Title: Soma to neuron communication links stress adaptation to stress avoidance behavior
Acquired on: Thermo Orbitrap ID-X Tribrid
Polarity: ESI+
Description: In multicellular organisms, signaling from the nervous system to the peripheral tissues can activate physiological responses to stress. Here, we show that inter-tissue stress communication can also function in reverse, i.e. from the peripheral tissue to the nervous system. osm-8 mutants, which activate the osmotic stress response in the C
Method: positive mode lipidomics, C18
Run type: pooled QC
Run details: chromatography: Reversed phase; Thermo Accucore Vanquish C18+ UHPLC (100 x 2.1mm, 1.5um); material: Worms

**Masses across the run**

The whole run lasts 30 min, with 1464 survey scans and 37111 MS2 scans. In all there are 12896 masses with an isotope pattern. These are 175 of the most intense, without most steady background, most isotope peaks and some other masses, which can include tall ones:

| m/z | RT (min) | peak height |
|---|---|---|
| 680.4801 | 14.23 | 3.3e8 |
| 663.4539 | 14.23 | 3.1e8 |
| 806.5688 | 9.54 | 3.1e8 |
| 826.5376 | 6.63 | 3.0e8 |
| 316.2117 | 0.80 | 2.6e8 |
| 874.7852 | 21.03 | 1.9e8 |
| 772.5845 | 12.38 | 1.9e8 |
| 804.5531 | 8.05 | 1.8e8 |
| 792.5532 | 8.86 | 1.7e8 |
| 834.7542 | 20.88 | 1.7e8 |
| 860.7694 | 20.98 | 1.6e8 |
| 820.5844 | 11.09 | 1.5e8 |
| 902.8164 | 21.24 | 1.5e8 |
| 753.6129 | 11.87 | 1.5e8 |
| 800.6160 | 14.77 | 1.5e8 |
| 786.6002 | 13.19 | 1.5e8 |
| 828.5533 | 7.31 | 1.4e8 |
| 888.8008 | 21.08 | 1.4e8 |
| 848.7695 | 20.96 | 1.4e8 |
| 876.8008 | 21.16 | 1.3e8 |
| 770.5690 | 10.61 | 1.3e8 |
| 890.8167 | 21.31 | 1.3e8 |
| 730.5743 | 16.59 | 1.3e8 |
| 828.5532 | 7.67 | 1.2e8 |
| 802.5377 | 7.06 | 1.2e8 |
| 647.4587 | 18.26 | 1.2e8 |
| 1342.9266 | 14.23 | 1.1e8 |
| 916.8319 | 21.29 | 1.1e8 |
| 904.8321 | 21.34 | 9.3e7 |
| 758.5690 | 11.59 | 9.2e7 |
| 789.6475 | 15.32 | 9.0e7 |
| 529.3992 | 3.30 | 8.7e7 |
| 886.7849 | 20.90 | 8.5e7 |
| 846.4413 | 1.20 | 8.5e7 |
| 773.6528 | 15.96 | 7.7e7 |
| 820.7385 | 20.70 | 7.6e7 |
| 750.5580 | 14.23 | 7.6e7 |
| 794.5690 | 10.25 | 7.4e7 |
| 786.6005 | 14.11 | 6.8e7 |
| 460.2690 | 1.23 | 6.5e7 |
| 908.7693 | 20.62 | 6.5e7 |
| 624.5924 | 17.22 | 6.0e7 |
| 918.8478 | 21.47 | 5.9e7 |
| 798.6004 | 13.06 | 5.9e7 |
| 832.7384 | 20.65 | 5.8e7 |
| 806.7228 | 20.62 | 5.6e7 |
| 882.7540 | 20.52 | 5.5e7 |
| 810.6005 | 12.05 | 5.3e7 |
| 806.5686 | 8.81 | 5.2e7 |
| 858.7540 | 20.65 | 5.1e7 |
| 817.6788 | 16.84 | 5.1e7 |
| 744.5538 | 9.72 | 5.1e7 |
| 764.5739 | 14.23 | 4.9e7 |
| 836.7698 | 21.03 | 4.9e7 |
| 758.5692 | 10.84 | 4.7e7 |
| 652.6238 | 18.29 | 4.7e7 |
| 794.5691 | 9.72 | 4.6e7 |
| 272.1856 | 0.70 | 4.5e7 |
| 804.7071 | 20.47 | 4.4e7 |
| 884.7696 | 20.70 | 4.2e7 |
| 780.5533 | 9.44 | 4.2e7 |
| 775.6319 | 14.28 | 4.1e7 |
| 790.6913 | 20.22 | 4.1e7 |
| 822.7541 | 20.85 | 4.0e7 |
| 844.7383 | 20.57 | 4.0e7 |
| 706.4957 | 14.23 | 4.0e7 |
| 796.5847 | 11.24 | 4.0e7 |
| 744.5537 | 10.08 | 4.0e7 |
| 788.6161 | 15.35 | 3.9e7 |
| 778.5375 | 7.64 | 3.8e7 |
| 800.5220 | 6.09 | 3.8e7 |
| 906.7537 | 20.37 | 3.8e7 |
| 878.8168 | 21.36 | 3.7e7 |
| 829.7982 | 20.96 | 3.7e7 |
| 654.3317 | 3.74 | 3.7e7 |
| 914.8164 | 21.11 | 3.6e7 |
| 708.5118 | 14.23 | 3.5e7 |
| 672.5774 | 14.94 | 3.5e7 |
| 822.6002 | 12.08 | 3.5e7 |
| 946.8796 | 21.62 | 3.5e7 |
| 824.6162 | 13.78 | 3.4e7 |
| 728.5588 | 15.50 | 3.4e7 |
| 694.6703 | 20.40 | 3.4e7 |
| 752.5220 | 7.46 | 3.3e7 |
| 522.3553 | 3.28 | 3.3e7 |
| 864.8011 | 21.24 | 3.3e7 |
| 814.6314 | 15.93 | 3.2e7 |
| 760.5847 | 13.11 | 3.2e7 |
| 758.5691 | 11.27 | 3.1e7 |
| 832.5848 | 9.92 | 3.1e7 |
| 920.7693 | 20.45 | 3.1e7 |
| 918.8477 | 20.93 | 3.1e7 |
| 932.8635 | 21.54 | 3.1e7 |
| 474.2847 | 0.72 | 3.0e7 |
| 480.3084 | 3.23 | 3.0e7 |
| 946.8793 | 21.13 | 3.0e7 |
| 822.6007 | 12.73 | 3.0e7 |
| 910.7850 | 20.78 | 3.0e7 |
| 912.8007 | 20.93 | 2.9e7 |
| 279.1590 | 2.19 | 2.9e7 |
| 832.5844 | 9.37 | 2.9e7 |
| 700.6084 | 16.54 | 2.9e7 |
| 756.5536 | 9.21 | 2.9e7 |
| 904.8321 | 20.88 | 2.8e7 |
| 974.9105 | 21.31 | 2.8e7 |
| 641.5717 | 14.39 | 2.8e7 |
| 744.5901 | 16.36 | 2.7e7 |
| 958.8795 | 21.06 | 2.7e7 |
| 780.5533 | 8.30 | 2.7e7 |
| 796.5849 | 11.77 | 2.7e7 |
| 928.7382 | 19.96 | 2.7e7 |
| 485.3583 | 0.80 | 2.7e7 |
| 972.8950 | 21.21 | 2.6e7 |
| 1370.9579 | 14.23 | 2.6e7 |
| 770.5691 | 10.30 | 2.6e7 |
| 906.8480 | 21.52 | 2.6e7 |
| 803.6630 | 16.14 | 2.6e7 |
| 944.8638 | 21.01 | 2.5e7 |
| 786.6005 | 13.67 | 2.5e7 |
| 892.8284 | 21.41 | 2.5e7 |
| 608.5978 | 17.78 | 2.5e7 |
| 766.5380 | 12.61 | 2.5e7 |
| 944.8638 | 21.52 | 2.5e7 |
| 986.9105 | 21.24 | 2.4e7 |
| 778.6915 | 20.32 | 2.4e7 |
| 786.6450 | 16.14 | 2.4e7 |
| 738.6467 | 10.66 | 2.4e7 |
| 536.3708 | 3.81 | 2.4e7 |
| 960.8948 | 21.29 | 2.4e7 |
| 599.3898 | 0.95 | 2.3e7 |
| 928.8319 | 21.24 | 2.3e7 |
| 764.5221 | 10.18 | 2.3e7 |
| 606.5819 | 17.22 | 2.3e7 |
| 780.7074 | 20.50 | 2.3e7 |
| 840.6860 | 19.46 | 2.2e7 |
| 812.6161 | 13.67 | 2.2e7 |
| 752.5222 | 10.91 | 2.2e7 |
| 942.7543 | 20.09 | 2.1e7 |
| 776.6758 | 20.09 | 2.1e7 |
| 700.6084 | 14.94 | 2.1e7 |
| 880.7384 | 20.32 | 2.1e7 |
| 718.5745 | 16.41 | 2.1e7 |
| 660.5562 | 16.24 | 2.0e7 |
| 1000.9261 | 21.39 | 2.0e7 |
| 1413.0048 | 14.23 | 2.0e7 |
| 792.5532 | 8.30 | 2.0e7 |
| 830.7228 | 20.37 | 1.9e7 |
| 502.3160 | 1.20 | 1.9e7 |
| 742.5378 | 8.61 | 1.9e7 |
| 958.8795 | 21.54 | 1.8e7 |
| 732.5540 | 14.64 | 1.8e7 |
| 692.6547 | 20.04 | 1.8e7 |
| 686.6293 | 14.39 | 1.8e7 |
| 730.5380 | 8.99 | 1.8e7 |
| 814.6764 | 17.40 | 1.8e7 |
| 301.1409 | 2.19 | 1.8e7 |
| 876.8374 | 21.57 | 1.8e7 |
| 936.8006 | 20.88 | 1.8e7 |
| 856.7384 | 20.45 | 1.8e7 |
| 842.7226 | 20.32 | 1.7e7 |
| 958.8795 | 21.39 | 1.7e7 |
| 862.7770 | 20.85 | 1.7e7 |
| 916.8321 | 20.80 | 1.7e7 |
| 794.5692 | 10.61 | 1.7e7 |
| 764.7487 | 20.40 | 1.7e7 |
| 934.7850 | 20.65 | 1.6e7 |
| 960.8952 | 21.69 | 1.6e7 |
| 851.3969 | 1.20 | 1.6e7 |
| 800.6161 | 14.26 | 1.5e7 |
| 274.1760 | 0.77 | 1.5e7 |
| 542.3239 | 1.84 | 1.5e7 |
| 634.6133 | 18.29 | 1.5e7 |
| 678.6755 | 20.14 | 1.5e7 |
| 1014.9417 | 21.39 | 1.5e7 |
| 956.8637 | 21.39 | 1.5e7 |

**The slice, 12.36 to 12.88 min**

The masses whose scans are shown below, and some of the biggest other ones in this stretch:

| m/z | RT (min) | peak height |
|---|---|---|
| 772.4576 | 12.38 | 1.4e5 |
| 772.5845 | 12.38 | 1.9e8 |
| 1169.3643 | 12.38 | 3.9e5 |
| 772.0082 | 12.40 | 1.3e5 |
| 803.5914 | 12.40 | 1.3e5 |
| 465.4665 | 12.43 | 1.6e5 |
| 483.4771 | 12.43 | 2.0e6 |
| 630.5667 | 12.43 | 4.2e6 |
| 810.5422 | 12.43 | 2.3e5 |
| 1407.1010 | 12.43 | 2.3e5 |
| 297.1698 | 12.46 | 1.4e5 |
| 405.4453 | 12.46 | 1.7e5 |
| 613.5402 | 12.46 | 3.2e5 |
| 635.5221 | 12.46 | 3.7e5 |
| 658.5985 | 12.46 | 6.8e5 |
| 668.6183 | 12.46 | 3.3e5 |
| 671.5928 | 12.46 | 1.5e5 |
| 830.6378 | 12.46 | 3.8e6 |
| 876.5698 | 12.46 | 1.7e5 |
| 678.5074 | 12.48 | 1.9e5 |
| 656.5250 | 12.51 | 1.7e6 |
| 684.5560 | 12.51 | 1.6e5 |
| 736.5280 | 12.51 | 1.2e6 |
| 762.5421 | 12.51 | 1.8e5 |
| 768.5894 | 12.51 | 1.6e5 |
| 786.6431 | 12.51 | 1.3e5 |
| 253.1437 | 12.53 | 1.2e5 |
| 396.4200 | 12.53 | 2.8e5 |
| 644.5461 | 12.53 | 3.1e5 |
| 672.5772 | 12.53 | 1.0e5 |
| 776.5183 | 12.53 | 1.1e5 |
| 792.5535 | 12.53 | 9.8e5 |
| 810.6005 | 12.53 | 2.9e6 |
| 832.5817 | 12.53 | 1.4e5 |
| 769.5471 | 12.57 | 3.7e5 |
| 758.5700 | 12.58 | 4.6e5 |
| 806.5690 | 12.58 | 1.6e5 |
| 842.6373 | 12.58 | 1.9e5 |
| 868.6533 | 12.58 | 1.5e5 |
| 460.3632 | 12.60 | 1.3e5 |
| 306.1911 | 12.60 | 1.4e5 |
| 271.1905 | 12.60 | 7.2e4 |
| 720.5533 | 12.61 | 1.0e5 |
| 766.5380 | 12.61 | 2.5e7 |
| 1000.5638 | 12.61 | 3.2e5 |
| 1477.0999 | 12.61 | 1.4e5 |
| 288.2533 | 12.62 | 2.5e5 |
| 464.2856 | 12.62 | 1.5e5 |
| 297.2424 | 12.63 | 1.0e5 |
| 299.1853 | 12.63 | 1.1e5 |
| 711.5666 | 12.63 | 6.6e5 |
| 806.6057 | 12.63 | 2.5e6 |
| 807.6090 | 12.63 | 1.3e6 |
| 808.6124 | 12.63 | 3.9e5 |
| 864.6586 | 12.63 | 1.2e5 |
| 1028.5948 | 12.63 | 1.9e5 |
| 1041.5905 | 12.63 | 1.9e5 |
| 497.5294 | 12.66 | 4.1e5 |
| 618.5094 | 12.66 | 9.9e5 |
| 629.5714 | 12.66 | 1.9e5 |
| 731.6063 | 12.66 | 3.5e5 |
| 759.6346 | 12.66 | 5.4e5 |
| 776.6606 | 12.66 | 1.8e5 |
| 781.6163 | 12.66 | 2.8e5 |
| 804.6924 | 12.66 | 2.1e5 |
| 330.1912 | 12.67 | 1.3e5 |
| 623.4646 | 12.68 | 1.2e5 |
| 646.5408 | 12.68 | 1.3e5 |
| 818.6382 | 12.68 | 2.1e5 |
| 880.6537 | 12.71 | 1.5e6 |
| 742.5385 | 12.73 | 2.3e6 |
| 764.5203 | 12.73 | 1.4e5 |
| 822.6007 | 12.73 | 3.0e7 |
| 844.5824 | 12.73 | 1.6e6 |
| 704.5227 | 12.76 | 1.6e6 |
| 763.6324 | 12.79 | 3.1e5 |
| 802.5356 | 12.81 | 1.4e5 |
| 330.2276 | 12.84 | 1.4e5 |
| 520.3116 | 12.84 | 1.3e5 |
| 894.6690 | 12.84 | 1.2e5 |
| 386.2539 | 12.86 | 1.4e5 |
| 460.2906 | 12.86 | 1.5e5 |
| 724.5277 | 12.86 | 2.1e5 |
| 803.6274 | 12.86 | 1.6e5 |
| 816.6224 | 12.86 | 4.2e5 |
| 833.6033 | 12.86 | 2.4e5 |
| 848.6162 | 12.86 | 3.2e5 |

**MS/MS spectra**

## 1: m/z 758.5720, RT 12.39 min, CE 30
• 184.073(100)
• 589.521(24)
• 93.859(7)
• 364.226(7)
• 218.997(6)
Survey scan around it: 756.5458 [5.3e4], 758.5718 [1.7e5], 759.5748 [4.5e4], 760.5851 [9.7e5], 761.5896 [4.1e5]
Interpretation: Fragments are those of a phosphatidylcholine. Mass fits PC 34:2, C42H80NO8P, as [M+H]+.
Peak assignments:
- 589.521: C41H67NO+•
- 364.226: C24H30NO2+
- 184.073: C5H15NO4P+

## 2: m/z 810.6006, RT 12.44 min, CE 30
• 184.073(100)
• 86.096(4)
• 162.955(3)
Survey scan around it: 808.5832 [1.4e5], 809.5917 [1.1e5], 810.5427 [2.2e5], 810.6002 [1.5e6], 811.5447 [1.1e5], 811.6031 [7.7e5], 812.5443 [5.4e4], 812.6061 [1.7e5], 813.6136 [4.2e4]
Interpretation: Fragments are those of a phosphatidylcholine. Mass fits PC 38:4, C46H84NO8P, as [M+H]+.
Peak assignments:
- 184.073: C5H15NO4P+
- 86.096: C5H12N+

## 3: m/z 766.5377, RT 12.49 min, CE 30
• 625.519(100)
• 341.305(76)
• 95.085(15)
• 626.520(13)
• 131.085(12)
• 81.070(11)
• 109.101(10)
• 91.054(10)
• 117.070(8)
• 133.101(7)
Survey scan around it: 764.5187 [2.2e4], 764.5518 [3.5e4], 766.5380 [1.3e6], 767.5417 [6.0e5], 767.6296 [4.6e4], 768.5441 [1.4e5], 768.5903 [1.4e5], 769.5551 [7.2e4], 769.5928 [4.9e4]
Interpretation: [M+H]+ of PE 38:5, C43H76NO8P (rule-based lipid annotation).
Peak assignments:
- 625.519: C41H69O4+
- 341.305: C21H41O3+
- 133.101: C10H13+
- 131.085: C10H11+
- 117.070: C9H9+
- 109.101: C8H13+
- 95.085: C7H11+
- 91.054: C7H7+
- 81.070: C6H9+

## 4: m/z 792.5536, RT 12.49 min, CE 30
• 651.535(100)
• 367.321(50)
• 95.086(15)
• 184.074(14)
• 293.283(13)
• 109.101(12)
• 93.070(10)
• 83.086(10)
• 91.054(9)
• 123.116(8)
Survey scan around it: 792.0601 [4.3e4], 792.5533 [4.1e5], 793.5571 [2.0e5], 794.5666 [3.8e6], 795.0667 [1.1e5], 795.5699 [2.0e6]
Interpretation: The ion is C45H79NO8P+. Likely class: Glycerophospholipids.
Peak assignments:
- 651.535: C43H71O4+
- 367.321: C23H43O3+
- 293.283: C20H37O+
- 184.074: C5H15NO4P+
- 123.116: C9H15+
- 109.101: C8H13+
- 95.086: C7H11+
- 93.070: C7H9+
- 91.054: C7H7+
- 83.086: C6H11+

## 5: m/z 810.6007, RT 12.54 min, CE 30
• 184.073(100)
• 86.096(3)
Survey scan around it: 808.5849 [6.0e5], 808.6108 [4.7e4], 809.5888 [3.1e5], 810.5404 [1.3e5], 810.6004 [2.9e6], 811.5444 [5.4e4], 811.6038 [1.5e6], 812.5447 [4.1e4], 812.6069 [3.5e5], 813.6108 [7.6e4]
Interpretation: Ion C46H85NO8P+, likely [M+H]+ of C46H84NO8P; structure open. Likely class: Glycerophospholipids.
Peak assignments:
- 184.073: C5H15NO4P+

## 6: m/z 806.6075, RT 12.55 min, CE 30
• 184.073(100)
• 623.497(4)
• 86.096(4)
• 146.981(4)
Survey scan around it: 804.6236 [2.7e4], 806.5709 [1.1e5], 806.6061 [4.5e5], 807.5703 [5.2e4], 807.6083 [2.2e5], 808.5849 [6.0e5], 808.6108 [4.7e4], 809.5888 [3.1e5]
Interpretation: Ion C47H85NO7P+, likely [M+H]+ of C47H84NO7P; structure open. Likely class: Glycerophospholipids.
Peak assignments:
- 184.073: C5H15NO4P+
- 86.096: C5H12N+

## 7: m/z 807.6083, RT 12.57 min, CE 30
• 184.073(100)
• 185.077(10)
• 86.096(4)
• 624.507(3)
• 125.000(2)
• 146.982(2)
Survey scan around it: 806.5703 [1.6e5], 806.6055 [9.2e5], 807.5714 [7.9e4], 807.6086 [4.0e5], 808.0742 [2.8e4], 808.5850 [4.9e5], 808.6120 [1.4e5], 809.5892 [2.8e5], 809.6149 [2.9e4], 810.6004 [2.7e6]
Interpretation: Best ion formula, uncertain: C47H85NO7P+.

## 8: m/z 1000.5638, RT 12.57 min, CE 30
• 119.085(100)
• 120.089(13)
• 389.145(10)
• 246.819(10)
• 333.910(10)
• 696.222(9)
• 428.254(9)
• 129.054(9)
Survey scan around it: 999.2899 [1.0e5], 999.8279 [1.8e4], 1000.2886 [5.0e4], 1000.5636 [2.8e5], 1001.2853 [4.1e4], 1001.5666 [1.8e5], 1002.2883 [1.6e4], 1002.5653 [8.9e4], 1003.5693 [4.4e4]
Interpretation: Low-mass fragments fit 129.054 C6H9O3+, 119.085 C9H11+. No formula scored well. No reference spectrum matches.

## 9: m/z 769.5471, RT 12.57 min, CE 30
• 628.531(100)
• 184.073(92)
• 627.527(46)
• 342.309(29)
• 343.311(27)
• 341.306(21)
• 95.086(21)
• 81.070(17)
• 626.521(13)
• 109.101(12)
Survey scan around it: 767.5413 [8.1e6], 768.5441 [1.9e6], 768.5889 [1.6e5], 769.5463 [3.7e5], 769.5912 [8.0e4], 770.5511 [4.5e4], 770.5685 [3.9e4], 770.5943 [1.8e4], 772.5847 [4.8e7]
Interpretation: Low-mass fragments fit 109.101 C8H13+, 95.086 C7H11+, 81.070 C6H9+. No formula scored well. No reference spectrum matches.

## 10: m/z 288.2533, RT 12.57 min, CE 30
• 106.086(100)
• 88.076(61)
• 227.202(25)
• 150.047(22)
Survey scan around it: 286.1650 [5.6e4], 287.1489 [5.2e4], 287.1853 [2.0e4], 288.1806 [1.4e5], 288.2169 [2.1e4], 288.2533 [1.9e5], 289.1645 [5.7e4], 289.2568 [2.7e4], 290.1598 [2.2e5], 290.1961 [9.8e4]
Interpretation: [M+H]+ of C16H33NO3: Lauryl diethanolamide, CCCCCCCCCCCC(=O)N(CCO)CCO, or an isomer much like it. Likely class: Fatty Acyls.
Possible structures for C16H33NO3 [M+H]+ (probability):
- 0.16 Lauryl diethanolamide, CCCCCCCCCCCC(=O)N(CCO)CCO
- 0.84 none of these
Peak assignments:
- 106.086: C4H12NO2+
- 88.076: C4H10NO+

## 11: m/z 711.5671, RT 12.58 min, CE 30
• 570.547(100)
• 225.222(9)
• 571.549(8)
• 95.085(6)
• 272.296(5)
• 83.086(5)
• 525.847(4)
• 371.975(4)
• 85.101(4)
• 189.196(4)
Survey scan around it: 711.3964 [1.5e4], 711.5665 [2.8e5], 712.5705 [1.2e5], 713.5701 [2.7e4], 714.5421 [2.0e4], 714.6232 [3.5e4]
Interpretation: Losses from the precursor: C2H8NO4P to 570.547. Low-mass fragments fit 95.085 C7H11+, 83.086 C6H11+. No formula scored well. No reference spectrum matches.

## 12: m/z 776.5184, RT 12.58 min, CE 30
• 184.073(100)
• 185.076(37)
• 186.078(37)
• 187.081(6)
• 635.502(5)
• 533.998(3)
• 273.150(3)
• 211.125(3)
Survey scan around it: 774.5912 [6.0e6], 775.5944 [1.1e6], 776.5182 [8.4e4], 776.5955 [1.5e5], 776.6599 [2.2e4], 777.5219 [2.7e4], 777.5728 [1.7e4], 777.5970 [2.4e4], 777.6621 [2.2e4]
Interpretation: Best ion formula, uncertain: C42H76NNaO8P+. Likely class: Glycerophospholipids. This scan alone may not settle the call. The spectrum may be mixed.

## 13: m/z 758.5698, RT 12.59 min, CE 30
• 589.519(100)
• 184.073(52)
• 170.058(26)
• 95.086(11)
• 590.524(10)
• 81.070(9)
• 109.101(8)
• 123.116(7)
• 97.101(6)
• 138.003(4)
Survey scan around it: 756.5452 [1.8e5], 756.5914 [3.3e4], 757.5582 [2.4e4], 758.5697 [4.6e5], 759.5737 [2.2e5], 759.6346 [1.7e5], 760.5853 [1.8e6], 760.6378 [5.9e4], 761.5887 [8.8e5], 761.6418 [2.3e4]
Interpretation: phosphatidylcholine; PC 34:2; C42H80NO8P; [M+H]+.
Peak assignments:
- 589.519: C38H69O4+
- 184.073: C5H15NO4P+
- 170.058: C4H13NO4P+
- 123.116: C9H15+
- 109.101: C8H13+
- 97.101: C7H13+
- 95.086: C7H11+
- 81.070: C6H9+

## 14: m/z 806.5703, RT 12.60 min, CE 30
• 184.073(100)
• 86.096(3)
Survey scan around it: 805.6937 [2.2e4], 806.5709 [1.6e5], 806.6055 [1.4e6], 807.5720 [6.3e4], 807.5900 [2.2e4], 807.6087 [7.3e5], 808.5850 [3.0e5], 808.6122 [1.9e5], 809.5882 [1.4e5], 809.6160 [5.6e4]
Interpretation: [M+H]+ of PC 38:6, C46H80NO8P.
Peak assignments:
- 184.073: C5H15NO4P+

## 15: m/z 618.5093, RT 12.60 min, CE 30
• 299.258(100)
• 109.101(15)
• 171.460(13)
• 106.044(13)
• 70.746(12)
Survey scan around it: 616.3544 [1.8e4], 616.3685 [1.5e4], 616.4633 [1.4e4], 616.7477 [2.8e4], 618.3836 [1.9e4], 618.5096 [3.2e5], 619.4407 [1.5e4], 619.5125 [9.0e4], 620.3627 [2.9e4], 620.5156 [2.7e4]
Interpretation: Best ion formula, uncertain: C38H68NO5+.
Peak assignments:
- 299.258: C18H35O3+
- 109.101: C8H13+

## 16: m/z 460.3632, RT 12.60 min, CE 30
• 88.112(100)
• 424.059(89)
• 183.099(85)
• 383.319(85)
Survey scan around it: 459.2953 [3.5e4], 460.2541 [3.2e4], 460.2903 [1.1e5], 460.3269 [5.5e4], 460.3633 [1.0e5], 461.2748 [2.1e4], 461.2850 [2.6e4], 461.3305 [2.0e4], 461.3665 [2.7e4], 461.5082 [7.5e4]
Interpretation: Best ion formula, uncertain: C25H50NO6+. The spectrum may be mixed.

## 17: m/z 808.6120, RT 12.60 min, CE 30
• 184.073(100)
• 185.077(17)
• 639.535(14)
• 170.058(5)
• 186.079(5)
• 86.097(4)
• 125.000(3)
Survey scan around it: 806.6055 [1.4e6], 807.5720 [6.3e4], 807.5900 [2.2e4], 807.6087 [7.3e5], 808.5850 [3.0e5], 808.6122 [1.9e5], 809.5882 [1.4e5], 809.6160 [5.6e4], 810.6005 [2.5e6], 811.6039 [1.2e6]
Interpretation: Best ion formula, uncertain: C47H85NO7P+. The spectrum may be mixed.

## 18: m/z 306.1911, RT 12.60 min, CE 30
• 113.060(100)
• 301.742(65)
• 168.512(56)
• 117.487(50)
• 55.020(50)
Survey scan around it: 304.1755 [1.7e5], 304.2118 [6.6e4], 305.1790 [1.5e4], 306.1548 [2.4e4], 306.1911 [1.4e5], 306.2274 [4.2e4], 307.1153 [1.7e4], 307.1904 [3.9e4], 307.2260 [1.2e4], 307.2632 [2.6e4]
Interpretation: Best ion formula, uncertain: C14H28NO6+. Some main peaks are unassigned, so the spectrum may be mixed.

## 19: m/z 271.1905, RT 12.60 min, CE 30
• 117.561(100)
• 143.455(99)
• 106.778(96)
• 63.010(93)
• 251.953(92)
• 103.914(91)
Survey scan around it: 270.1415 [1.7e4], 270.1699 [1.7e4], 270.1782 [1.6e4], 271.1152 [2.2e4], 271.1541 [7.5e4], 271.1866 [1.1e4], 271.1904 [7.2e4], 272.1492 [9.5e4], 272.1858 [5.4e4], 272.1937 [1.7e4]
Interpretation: Best ion formula, uncertain: C15H27O4+. This ion alone may not settle the call. Some main peaks are unassigned, so the spectrum may be mixed. The spectrum may be mixed.

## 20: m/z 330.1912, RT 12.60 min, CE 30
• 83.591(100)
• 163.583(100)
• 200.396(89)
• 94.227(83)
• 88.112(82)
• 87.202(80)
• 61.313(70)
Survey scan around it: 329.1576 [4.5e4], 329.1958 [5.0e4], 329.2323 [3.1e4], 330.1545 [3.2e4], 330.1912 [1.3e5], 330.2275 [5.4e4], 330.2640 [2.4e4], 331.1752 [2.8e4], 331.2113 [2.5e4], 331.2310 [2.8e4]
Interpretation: Best ion formula, uncertain: C16H28NO6+. This scan alone may not settle the call. Some main peaks are unassigned, so the spectrum may be mixed.

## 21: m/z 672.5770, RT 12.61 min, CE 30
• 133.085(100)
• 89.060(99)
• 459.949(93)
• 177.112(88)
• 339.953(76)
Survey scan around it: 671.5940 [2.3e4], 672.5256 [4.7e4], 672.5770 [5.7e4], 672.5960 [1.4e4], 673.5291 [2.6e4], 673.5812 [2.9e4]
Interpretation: Best ion formula, uncertain: C39H78NO7+. This spectrum alone may not be enough to confirm it. The spectrum may be mixed.

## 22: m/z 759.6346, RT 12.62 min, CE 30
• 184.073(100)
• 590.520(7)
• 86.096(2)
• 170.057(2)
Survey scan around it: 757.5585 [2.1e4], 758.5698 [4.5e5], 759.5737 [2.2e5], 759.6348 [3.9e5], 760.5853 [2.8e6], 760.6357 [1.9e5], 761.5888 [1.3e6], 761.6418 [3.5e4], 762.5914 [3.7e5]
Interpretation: Fragments are those of a sphingomyelin. Mass fits SM 38:1;O2, C43H87N2O6P, as [M+H]+. Sum composition; the individual chains are not resolved.
Peak assignments:
- 184.073: C5H15NO4P+

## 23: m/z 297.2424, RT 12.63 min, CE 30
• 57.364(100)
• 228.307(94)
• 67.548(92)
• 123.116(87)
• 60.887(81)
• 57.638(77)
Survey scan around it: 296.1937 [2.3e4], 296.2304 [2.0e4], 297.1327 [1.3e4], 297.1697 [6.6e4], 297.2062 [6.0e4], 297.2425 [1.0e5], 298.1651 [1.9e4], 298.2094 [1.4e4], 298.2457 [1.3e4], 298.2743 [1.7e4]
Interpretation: Best ion formula, uncertain: C18H33O3+. This scan alone may not settle the call. Some main peaks are unassigned, so the spectrum may be mixed. The spectrum may be mixed.

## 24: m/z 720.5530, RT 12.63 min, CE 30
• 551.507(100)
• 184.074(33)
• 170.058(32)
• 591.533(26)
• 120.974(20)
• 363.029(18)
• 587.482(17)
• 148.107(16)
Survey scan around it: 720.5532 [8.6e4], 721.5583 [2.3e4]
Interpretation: Best ion formula, uncertain: C39H79NO8P+.

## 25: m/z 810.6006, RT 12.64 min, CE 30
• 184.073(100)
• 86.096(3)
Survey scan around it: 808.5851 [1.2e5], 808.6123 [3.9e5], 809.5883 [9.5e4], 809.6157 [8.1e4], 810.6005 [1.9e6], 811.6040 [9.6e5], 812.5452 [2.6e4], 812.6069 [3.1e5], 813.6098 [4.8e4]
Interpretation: Ion C46H85NO8P+, likely [M+H]+ of C46H84NO8P; structure open. Likely class: Glycerophospholipids.
Peak assignments:
- 184.073: C5H15NO4P+

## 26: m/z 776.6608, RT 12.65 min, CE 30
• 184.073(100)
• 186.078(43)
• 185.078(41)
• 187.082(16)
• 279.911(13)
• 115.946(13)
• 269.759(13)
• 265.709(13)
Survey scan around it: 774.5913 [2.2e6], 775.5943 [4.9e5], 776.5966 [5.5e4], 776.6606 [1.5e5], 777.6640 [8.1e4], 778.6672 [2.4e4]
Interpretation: Appears at about the same time as scan 22, and the two masses fit one molecule, C43H87N2O6P, as [M+H]+ there and [M+NH4]+ here. That would make the ion C43H91N3O6P+.
Peak assignments:
- 184.073: C5H15NO4P+

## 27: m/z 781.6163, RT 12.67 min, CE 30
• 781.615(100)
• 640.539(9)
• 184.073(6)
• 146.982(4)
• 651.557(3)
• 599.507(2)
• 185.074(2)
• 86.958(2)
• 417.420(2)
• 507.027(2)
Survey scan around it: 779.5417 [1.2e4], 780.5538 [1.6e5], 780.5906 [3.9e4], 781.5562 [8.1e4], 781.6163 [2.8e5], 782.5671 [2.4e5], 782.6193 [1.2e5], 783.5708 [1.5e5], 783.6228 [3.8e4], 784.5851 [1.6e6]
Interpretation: Appears at about the same time as scan 22, and the two masses fit one molecule, C43H87N2O6P, as [M+H]+ there and [M+Na]+ here. A weak lead: SM 38:1;O2, C43H87N2O6P, [M+Na]+.
Peak assignments:
- 781.615: C43H87N2NaO6P+ precursor
- 640.539: C36H76NNaO4P+
- 146.982: C2H5NaO4P+

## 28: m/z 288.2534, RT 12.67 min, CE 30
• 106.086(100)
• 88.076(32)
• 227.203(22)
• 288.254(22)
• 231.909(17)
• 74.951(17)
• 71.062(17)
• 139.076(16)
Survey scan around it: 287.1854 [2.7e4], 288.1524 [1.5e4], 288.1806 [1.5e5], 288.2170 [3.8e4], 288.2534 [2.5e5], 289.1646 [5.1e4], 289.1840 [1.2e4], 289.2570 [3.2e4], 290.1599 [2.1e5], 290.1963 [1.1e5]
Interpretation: [M+H]+ of C16H33NO3: Lauryl diethanolamide, CCCCCCCCCCCC(=O)N(CCO)CCO, or an isomer much like it.
Possible structures for C16H33NO3 [M+H]+ (probability):
- 0.15 Lauryl diethanolamide, CCCCCCCCCCCC(=O)N(CCO)CCO
- 0.85 none of these
Peak assignments:
- 288.254: C16H34NO3+ precursor
- 139.076: C8H11O2+
- 106.086: C4H12NO2+
- 88.076: C4H10NO+

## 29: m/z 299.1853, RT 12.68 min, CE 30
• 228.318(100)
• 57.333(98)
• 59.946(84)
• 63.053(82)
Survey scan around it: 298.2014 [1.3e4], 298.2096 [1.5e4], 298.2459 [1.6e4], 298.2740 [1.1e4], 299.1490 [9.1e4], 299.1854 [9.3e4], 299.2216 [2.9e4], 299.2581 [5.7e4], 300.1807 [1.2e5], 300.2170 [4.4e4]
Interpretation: Best ion formula, uncertain: C16H27O5+. This ion alone may not settle the call. Some main peaks are unassigned, so the spectrum may be mixed. The spectrum may be mixed.

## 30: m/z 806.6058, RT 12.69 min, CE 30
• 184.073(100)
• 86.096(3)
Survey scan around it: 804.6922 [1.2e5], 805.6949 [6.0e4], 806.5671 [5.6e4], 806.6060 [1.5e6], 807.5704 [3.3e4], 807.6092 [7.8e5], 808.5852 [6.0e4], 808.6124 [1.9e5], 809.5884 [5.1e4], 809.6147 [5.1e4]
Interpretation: Best ion formula, uncertain: C47H85NO7P+.
Peak assignments:
- 184.073: C5H15NO4P+

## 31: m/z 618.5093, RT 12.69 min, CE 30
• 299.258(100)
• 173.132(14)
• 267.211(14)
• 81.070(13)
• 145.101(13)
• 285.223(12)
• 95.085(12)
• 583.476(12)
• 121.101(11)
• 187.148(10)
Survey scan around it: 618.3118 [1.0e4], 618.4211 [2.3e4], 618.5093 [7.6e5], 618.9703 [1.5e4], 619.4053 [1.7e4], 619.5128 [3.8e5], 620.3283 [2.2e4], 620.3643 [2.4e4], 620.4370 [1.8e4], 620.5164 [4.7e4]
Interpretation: Best ion formula, uncertain: C38H68NO5+.
Peak assignments:
- 299.258: C18H35O3+
- 187.148: C14H19+
- 173.132: C13H17+
- 145.101: C11H13+
- 121.101: C9H13+
- 95.085: C7H11+
- 81.070: C6H9+

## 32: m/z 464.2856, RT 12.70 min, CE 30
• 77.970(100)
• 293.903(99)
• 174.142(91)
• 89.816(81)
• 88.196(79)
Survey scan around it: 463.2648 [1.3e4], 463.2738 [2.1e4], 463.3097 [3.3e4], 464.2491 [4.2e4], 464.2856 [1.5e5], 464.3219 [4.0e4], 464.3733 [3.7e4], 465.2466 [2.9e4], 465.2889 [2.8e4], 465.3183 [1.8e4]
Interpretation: Best ion formula, uncertain: C22H42NO9+. This ion alone may not settle the call. Some main peaks are unassigned, so the spectrum may be mixed. The spectrum may be mixed.

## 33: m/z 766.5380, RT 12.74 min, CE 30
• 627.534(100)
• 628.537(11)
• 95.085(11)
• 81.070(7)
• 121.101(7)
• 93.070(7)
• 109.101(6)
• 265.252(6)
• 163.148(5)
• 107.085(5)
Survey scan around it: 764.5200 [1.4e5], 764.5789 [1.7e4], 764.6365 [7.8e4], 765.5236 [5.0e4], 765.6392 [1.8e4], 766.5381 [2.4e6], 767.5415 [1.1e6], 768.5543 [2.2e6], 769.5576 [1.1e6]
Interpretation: The ion is C43H77NO8P+. Likely class: Glycerophospholipids.
Peak assignments:
- 627.534: C41H71O4+
- 265.252: C18H33O+
- 163.148: C12H19+
- 121.101: C9H13+
- 109.101: C8H13+
- 107.085: C8H11+
- 95.085: C7H11+
- 93.070: C7H9+
- 81.070: C6H9+

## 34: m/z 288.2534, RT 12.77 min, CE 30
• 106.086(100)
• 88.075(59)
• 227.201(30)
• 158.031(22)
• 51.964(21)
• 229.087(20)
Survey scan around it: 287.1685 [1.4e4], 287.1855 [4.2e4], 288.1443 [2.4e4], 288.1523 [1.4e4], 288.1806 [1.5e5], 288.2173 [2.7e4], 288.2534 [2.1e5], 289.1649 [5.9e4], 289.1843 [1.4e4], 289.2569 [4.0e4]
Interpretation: [M+H]+ of C16H33NO3: Lauryl diethanolamide, CCCCCCCCCCCC(=O)N(CCO)CCO, or an isomer much like it. Likely class: Fatty Acyls.
Possible structures for C16H33NO3 [M+H]+ (probability):
- 0.15 Lauryl diethanolamide, CCCCCCCCCCCC(=O)N(CCO)CCO
- 0.85 none of these
Peak assignments:
- 227.201: C14H27O2+
- 106.086: C4H12NO2+
- 88.075: C4H10NO+

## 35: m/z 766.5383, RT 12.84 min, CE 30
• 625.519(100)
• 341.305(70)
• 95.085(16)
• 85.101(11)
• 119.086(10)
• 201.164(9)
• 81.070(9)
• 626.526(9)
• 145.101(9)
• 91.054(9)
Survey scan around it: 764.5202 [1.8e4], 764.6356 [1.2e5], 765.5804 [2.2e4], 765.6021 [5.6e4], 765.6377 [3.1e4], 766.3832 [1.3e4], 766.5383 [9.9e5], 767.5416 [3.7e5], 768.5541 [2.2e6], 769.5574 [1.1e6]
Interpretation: The ion is C43H77NO8P+.
Peak assignments:
- 626.526: C37H73NO4P+
- 625.519: C41H69O4+
- 341.305: C21H41O3+
- 201.164: C15H21+
- 145.101: C11H13+
- 119.086: C9H11+
- 95.085: C7H11+
- 91.054: C7H7+
- 85.101: C6H13+
- 81.070: C6H9+

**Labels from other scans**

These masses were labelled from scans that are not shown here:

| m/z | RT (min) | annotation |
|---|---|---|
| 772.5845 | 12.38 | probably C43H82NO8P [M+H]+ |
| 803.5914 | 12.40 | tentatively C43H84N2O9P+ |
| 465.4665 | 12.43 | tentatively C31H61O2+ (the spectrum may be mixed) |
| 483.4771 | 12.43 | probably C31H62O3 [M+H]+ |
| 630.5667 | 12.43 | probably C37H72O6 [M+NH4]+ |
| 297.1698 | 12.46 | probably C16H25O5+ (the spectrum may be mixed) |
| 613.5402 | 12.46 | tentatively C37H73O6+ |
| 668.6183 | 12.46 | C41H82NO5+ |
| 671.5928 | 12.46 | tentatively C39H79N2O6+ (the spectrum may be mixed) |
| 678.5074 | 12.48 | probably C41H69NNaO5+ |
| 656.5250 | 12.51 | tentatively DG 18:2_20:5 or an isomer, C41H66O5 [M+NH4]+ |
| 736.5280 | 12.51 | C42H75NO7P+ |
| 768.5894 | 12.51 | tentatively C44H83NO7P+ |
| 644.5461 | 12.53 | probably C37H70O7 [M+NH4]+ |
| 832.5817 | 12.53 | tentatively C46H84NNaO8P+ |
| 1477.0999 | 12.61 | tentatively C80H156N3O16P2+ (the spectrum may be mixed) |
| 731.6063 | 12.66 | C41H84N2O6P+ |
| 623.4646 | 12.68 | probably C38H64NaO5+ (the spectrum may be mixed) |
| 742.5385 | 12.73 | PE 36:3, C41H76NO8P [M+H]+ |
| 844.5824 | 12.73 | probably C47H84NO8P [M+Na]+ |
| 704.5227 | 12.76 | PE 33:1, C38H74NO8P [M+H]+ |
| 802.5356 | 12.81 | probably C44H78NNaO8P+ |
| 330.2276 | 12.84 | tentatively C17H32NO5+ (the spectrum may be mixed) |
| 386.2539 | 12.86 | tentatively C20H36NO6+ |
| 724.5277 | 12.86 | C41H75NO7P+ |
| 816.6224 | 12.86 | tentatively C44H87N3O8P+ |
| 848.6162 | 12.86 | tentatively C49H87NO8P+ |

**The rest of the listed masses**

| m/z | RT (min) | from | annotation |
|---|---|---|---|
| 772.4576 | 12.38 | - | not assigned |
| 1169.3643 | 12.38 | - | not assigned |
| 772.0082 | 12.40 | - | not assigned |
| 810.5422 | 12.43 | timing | probably [M+K]+ of the molecule that gives 772.5845 (C43H82NO8P) |
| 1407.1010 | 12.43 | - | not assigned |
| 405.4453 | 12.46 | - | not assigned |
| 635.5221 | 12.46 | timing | probably [M+Na]+ of the molecule that gives 630.5667 (C37H72O6) |
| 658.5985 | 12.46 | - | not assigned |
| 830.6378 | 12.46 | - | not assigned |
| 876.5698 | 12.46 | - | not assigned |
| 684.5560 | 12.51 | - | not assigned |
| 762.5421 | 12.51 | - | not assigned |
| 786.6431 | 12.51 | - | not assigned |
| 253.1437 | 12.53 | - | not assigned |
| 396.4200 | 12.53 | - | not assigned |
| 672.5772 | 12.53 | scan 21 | tentatively C39H78NO7+ (the spectrum may be mixed) |
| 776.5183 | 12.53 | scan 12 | tentatively C42H76NNaO8P+ (the spectrum may be mixed) |
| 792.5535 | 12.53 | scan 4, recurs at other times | C45H79NO8P+ (perhaps background, or a peak's tail) |
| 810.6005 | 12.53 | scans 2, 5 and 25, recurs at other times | PC 38:4, C46H84NO8P [M+H]+ (perhaps background, or a peak's tail) |
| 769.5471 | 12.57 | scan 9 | not assigned |
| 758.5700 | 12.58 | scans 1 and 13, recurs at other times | PC 34:2, C42H80NO8P [M+H]+ (perhaps background, or a peak's tail) |
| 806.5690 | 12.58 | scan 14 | PC 38:6, C46H80NO8P [M+H]+ |
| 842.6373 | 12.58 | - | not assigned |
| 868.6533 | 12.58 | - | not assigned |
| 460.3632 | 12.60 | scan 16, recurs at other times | tentatively C25H50NO6+ (the spectrum may be mixed) (perhaps background, or a peak's tail) |
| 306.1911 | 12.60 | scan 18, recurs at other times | tentatively C14H28NO6+ (the spectrum may be mixed) (perhaps background, or a peak's tail) |
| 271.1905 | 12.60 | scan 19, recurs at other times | tentatively C15H27O4+ (the spectrum may be mixed) (perhaps background, or a peak's tail) |
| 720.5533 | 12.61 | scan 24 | tentatively C39H79NO8P+ |
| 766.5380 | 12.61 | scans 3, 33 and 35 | PE 38:5, C43H76NO8P [M+H]+ |
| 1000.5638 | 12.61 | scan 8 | not assigned |
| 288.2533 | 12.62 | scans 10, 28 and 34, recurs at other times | Lauryl diethanolamide or an isomer, C16H33NO3 [M+H]+, usually a lab contaminant (perhaps background, or a peak's tail) |
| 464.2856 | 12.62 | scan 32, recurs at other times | tentatively C22H42NO9+ (the spectrum may be mixed) (perhaps background, or a peak's tail) |
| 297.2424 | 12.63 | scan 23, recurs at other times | tentatively C18H33O3+ (the spectrum may be mixed) (perhaps background, or a peak's tail) |
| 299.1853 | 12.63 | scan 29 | tentatively C16H27O5+ (the spectrum may be mixed) |
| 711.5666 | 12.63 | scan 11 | not assigned |
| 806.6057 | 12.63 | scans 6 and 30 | probably C47H84NO7P [M+H]+ |
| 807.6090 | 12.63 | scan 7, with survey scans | probably an isotope peak of 806.6057 |
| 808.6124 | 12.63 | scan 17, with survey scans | probably an isotope peak of 806.6057 |
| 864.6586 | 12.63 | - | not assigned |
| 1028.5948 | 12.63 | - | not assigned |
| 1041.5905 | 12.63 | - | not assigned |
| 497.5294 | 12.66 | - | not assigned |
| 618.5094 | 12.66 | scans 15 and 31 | tentatively C38H68NO5+ |
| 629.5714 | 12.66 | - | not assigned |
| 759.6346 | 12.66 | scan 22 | SM 38:1;O2, C43H87N2O6P [M+H]+ |
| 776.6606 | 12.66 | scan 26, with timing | probably [M+NH4]+ of the molecule that gives 759.6346 (SM 38:1;O2) |
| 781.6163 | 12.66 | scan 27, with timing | probably [M+Na]+ of the molecule that gives 759.6346 (SM 38:1;O2) |
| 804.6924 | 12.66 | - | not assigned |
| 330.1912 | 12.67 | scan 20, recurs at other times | tentatively C16H28NO6+ (the spectrum may be mixed) (perhaps background, or a peak's tail) |
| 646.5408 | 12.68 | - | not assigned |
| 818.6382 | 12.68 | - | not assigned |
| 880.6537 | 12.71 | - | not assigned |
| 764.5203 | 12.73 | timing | probably [M+Na]+ of the molecule that gives 742.5385 (PE 36:3) |
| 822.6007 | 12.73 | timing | probably [M+H]+ of the molecule that gives 844.5824 (C47H84NO8P) |
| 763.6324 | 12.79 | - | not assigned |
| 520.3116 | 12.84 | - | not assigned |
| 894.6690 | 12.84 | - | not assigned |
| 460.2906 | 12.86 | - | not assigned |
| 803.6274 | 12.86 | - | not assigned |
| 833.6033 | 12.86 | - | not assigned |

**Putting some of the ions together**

- At 12.38 min, 2 masses probably come from one molecule, C43H82NO8P: 772.5845 [M+H]+ and 810.5422 [M+K]+.
- At 12.43 min, 2 masses probably come from one molecule, C37H72O6: 630.5667 [M+NH4]+ and 635.5221 [M+Na]+.
- At 12.66 min, 3 masses probably come from one molecule, SM 38:1;O2 (C43H87N2O6P): 759.6346 [M+H]+, 781.6163 [M+Na]+ and 776.6606 [M+NH4]+.
- At 12.73 min, 2 masses probably come from one molecule, PE 36:3 (C41H76NO8P): 742.5385 [M+H]+ and 764.5203 [M+Na]+.
- At 12.73 min, 2 masses probably come from one molecule, C47H84NO8P: 844.5824 [M+Na]+ and 822.6007 [M+H]+.